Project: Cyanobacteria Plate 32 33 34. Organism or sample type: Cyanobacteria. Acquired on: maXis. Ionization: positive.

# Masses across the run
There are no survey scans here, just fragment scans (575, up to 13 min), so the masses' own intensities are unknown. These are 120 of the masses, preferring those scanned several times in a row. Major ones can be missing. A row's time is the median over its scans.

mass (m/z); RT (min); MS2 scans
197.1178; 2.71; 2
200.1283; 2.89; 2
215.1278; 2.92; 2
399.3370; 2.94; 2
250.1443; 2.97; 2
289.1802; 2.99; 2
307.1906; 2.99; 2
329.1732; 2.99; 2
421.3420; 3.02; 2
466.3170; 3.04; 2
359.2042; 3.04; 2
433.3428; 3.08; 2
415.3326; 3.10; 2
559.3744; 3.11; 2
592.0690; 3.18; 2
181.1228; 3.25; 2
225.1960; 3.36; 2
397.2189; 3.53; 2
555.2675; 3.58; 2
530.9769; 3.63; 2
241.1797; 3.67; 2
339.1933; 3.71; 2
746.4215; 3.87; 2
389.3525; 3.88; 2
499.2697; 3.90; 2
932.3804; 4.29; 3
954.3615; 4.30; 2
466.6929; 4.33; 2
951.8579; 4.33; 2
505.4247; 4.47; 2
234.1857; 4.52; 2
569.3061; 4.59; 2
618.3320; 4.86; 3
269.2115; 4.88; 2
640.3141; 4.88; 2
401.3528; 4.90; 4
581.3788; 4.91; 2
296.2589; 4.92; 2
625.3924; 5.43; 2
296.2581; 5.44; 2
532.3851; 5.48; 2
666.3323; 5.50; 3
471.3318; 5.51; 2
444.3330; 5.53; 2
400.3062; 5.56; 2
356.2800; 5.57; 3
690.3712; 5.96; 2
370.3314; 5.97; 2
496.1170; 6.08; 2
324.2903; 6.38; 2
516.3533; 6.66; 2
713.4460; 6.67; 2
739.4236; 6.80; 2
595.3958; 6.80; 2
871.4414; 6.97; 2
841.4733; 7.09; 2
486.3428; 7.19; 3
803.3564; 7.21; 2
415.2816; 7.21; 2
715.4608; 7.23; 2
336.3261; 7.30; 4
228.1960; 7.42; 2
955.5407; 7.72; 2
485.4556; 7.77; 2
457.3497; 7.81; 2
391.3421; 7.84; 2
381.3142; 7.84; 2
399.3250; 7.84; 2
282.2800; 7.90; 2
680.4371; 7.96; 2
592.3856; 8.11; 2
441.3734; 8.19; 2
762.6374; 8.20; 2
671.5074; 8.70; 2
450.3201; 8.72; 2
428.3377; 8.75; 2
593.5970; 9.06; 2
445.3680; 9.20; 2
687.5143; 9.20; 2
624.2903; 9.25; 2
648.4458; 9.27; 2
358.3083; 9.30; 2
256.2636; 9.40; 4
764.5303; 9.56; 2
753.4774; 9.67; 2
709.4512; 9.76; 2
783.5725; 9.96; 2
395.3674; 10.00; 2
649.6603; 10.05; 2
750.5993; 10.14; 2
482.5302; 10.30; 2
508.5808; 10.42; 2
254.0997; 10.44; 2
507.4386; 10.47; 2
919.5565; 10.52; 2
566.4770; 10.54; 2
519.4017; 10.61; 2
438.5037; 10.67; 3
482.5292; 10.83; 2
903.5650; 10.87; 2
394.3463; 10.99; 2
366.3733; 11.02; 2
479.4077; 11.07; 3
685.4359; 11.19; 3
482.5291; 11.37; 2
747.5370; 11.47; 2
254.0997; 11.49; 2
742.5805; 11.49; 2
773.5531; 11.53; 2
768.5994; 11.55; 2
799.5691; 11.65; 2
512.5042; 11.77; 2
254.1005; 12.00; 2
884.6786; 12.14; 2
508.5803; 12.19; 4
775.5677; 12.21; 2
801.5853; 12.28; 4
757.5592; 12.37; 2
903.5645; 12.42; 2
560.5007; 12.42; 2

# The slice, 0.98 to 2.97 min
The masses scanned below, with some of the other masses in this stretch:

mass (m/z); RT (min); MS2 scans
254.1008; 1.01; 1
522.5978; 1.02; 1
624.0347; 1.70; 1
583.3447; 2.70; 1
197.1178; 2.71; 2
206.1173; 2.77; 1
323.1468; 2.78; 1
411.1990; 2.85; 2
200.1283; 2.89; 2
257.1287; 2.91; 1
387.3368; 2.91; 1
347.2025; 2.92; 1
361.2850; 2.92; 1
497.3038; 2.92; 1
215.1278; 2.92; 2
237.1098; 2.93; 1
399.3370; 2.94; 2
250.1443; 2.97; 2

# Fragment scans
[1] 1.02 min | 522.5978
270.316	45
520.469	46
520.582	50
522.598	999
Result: Composition C36H76N+; not identified further.

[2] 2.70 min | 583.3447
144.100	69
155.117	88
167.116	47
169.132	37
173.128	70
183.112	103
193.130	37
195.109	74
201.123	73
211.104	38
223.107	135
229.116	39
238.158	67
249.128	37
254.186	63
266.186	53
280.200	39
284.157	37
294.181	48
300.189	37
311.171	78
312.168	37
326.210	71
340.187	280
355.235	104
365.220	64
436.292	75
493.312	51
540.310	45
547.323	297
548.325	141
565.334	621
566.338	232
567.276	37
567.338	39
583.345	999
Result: C27H47N6O8+; most likely C27H46N6O8 as [M+H]+. No structure assigned. Estimated probability 0.75.
Peak formulas, by exact mass:
  173.128 C8H17N2O2+
  183.112 C9H15N2O2+
  193.130 C6H17N4O3+
  195.109 C5H15N4O4+
  201.123 C9H17N2O3+
  211.104 C5H15N4O5+
  223.107 C11H15N2O3+
  238.158 C17H20N+
  249.128 C18H17O+
  254.186 C13H24N3O2+
  266.186 C14H24N3O2+
  284.157 C8H22N5O6+
  294.181 C15H24N3O3+
  300.189 C9H26N5O6+
  326.210 C21H28NO2+
  340.187 C16H26N3O5+
  493.312 C24H41N6O5+
  547.323 C27H43N6O6+
  565.334 C27H45N6O7+
  583.345 precursor

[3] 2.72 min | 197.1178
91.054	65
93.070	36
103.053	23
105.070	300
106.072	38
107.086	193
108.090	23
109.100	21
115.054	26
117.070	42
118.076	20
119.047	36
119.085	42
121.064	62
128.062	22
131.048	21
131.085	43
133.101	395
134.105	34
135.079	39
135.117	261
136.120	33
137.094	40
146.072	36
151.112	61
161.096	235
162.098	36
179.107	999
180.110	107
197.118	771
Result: Likely Loliolide, CC1(C)CC(O)CC2(C)OC(=O)C=C12 (C11H16O3, [M+H]+). Estimated probability 0.83. Likely class: Benzofurans.
Chance of each structure for C11H16O3 [M+H]+:
  Loliolide, CC1(C)CC(O)CC2(C)OC(=O)C=C12: 0.83
  other: 0.17
Peak formulas, by exact mass:
  91.054 C7H7+
  105.070 C8H9+
  107.086 C8H11+
  117.070 C9H9+
  119.085 C9H11+
  121.064 C8H9O+
  131.085 C10H11+
  133.101 C10H13+
  135.117 C10H15+
  151.112 C10H15O+
  161.096 C11H13O+
  179.107 C11H15O2+
  197.118 precursor

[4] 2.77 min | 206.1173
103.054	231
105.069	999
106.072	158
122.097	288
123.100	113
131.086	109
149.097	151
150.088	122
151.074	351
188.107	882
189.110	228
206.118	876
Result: C12H16NO2+; most likely C12H15NO2 as [M+H]+. No structure assigned. Estimated probability 0.95.
Chance of each structure for C12H17NO3 [M+H-H2O]+:
  O=C(CC(O)CO)NCCc1ccccc1 (in silico): 0.12
  other: 0.88
Peak formulas, by exact mass:
  103.054 C8H7+
  105.069 C8H9+
  122.097 C8H12N+
  131.086 C10H11+
  149.097 C10H13O+
  188.107 C12H14NO+
  206.118 precursor

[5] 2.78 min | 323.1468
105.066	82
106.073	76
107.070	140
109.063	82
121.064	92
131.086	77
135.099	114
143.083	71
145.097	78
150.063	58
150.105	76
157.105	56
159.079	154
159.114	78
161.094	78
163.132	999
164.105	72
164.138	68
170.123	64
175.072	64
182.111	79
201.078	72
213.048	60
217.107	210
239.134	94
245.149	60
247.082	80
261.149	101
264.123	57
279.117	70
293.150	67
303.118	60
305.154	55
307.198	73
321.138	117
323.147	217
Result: Fragments with one fitting formula: 163.132 C8H19O3+, 145.097 C6H13N2O2+, 131.086 C10H11+, 107.070 C4H11O3+. No confident formula. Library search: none.

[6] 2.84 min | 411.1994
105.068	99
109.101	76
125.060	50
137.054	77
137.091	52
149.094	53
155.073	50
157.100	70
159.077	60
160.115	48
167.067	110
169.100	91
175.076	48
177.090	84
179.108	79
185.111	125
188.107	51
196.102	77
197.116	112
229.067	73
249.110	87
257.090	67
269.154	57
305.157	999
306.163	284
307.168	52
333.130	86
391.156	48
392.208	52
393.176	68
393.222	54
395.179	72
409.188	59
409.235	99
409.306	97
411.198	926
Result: Fragments with one fitting formula: 157.100 C12H13+, 109.101 C8H13+. No confident formula. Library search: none.

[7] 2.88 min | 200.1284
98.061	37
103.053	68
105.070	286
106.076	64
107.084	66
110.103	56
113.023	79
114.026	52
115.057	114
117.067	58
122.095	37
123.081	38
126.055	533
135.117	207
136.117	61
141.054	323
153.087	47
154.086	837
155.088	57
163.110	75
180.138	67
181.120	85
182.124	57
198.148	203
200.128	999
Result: Mass differences fit C2H6O to 154.086, C3H9N to 141.054. Fragments with one fitting formula: 135.117 C10H15+, 113.023 C5H5O3+. No confident formula. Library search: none.

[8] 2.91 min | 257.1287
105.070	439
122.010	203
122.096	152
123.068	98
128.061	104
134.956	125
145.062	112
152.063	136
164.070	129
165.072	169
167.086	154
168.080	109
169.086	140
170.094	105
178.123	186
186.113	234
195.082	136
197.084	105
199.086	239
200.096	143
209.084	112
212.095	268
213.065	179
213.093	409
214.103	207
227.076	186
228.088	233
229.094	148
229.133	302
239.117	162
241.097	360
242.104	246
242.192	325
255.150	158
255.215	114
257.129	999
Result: Composition C15H17N2O2+; not identified further. Estimated probability 0.96.
Peak formulas, by exact mass:
  105.070 C8H9+
  122.096 C8H12N+
  123.068 C7H9NO+•
  128.061 C10H8+•
  152.063 C12H8+•
  164.070 C9H10NO2+
  167.086 C13H11+
  168.080 C12H10N+
  197.084 C13H11NO+•
  199.086 C12H11N2O+
  200.096 C12H12N2O+•
  209.084 C14H11NO+•
  212.095 C13H12N2O+•
  213.065 C12H9N2O2+
  228.088 C13H12N2O2+•
  229.133 C14H17N2O+
  239.117 C15H15N2O+
  241.097 C14H13N2O2+
  242.104 C14H14N2O2+•
  257.129 precursor

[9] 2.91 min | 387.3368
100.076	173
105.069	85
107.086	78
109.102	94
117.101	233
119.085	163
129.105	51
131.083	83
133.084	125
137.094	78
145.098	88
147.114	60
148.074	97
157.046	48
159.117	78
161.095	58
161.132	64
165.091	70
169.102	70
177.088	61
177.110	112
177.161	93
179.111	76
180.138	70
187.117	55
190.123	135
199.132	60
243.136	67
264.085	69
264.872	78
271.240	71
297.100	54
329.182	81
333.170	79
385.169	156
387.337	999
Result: Fragments with one fitting formula: 169.102 C13H13+, 161.132 C12H17+, 159.117 C12H15+, 117.101 C5H13N2O+, 109.102 C8H13+, 107.086 C8H11+, 105.069 C8H9+, 100.076 C5H10NO+. Candidate ion formulas, none certain: C25H43N2O+ 0.31. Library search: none.

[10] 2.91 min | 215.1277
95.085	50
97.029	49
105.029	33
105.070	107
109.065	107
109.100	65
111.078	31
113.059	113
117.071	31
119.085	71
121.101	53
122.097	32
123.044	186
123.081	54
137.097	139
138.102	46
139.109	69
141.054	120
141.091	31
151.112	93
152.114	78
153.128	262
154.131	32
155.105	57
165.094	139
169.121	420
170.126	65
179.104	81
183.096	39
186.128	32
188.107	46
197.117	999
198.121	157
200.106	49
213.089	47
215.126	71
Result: C11H19O4+; most likely C11H18O4 as [M+H]+. No structure assigned. Estimated probability 0.96.
Peak formulas, by exact mass:
  95.085 C7H11+
  97.029 C5H5O2+
  105.070 C8H9+
  109.065 C7H9O+
  109.100 C8H13+
  113.059 C6H9O2+
  119.085 C9H11+
  121.101 C9H13+
  123.081 C8H11O+
  141.054 C7H9O3+
  151.112 C10H15O+
  153.128 C10H17O+
  197.117 C11H17O3+
  215.126 precursor

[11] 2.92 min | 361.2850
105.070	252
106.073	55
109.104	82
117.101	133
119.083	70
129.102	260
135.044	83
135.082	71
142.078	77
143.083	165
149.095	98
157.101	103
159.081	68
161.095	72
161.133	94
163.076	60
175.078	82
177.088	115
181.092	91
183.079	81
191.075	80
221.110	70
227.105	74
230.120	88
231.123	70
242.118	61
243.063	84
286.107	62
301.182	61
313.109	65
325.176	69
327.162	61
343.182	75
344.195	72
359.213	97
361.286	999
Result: Fragments with one fitting formula: 161.133 C12H17+, 157.101 C12H13+, 117.101 C5H13N2O+, 105.070 C8H9+. No confident formula. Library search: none.

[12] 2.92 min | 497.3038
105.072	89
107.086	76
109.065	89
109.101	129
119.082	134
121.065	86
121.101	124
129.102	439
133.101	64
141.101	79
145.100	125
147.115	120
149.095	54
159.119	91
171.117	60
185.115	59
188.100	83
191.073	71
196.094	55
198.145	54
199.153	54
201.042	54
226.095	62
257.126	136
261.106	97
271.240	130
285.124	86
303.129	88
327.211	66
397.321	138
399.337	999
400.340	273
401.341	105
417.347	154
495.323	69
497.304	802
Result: Mass differences fit SO3 to 417.347. Fragments with one fitting formula: 171.117 C13H15+, 133.101 C10H13+, 121.101 C9H13+, 109.101 C8H13+, 107.086 C8H11+. No confident formula. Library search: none.

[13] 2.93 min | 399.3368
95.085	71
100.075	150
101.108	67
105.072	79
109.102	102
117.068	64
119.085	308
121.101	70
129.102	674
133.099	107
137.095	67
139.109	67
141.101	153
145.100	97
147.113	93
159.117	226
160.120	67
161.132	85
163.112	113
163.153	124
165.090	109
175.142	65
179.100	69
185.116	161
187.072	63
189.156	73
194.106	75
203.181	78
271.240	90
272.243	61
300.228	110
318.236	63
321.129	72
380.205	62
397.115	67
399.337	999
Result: Best ion formula, uncertain: C26H43N2O+. This scan alone may not settle the call. Estimated probability 0.79.
Peak formulas, by exact mass:
  95.085 C7H11+
  100.075 C5H10NO+
  101.108 C5H13N2+
  109.102 C8H13+
  119.085 C9H11+
  121.101 C9H13+
  129.102 C6H13N2O+
  145.100 C11H13+
  159.117 C12H15+
  161.132 C12H17+
  163.112 C11H15O+
  399.337 precursor

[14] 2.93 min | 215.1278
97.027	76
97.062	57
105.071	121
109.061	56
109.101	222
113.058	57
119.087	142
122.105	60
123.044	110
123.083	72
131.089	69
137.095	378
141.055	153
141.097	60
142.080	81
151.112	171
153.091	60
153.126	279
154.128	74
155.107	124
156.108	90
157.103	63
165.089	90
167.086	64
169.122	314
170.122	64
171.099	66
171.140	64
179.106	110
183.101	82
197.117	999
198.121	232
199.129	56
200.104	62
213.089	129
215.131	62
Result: C11H19O4+; most likely C11H18O4 as [M+H]+. No structure assigned. Estimated probability 0.94.
Peak formulas, by exact mass:
  97.027 C5H5O2+
  109.101 C8H13+
  137.095 C9H13O+
  141.055 C7H9O3+
  151.112 C10H15O+
  153.091 C9H13O2+
  155.107 C9H15O2+
  169.122 C10H17O2+
  179.106 C11H15O2+
  183.101 C10H15O3+
  197.117 C11H17O3+

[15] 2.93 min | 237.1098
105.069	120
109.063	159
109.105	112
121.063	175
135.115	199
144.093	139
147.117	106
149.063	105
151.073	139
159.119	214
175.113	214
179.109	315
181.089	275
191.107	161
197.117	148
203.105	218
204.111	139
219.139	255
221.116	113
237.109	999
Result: Elutes with scan 10, and the two masses fit one molecule, C11H18O4, as [M+H]+ there and [M+Na]+ here. That would make the ion C11H18NaO4+.

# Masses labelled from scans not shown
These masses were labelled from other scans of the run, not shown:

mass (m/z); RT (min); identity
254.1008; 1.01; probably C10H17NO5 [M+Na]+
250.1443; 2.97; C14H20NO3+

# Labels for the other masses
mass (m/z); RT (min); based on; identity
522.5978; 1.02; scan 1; probably C36H76N+
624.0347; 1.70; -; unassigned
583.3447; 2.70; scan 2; probably C27H46N6O8 [M+H]+
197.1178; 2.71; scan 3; likely Loliolide, C11H16O3 [M+H]+
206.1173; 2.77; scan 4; probably C12H15NO2 [M+H]+
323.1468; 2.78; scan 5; unassigned
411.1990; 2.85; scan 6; unassigned
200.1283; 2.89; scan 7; unassigned
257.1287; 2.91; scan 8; C15H17N2O2+
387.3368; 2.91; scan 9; unassigned
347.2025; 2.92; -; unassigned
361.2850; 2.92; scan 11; unassigned
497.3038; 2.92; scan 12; unassigned
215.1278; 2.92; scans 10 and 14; probably C11H18O4 [M+H]+
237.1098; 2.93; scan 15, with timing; probably [M+Na]+ of the molecule that gives 215.1278 (C11H18O4)
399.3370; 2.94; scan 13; tentatively C26H43N2O+

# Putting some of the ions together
- At 2.92 min, 2 masses probably come from one molecule, C11H18O4: 215.1278 [M+H]+ and 237.1098 [M+Na]+.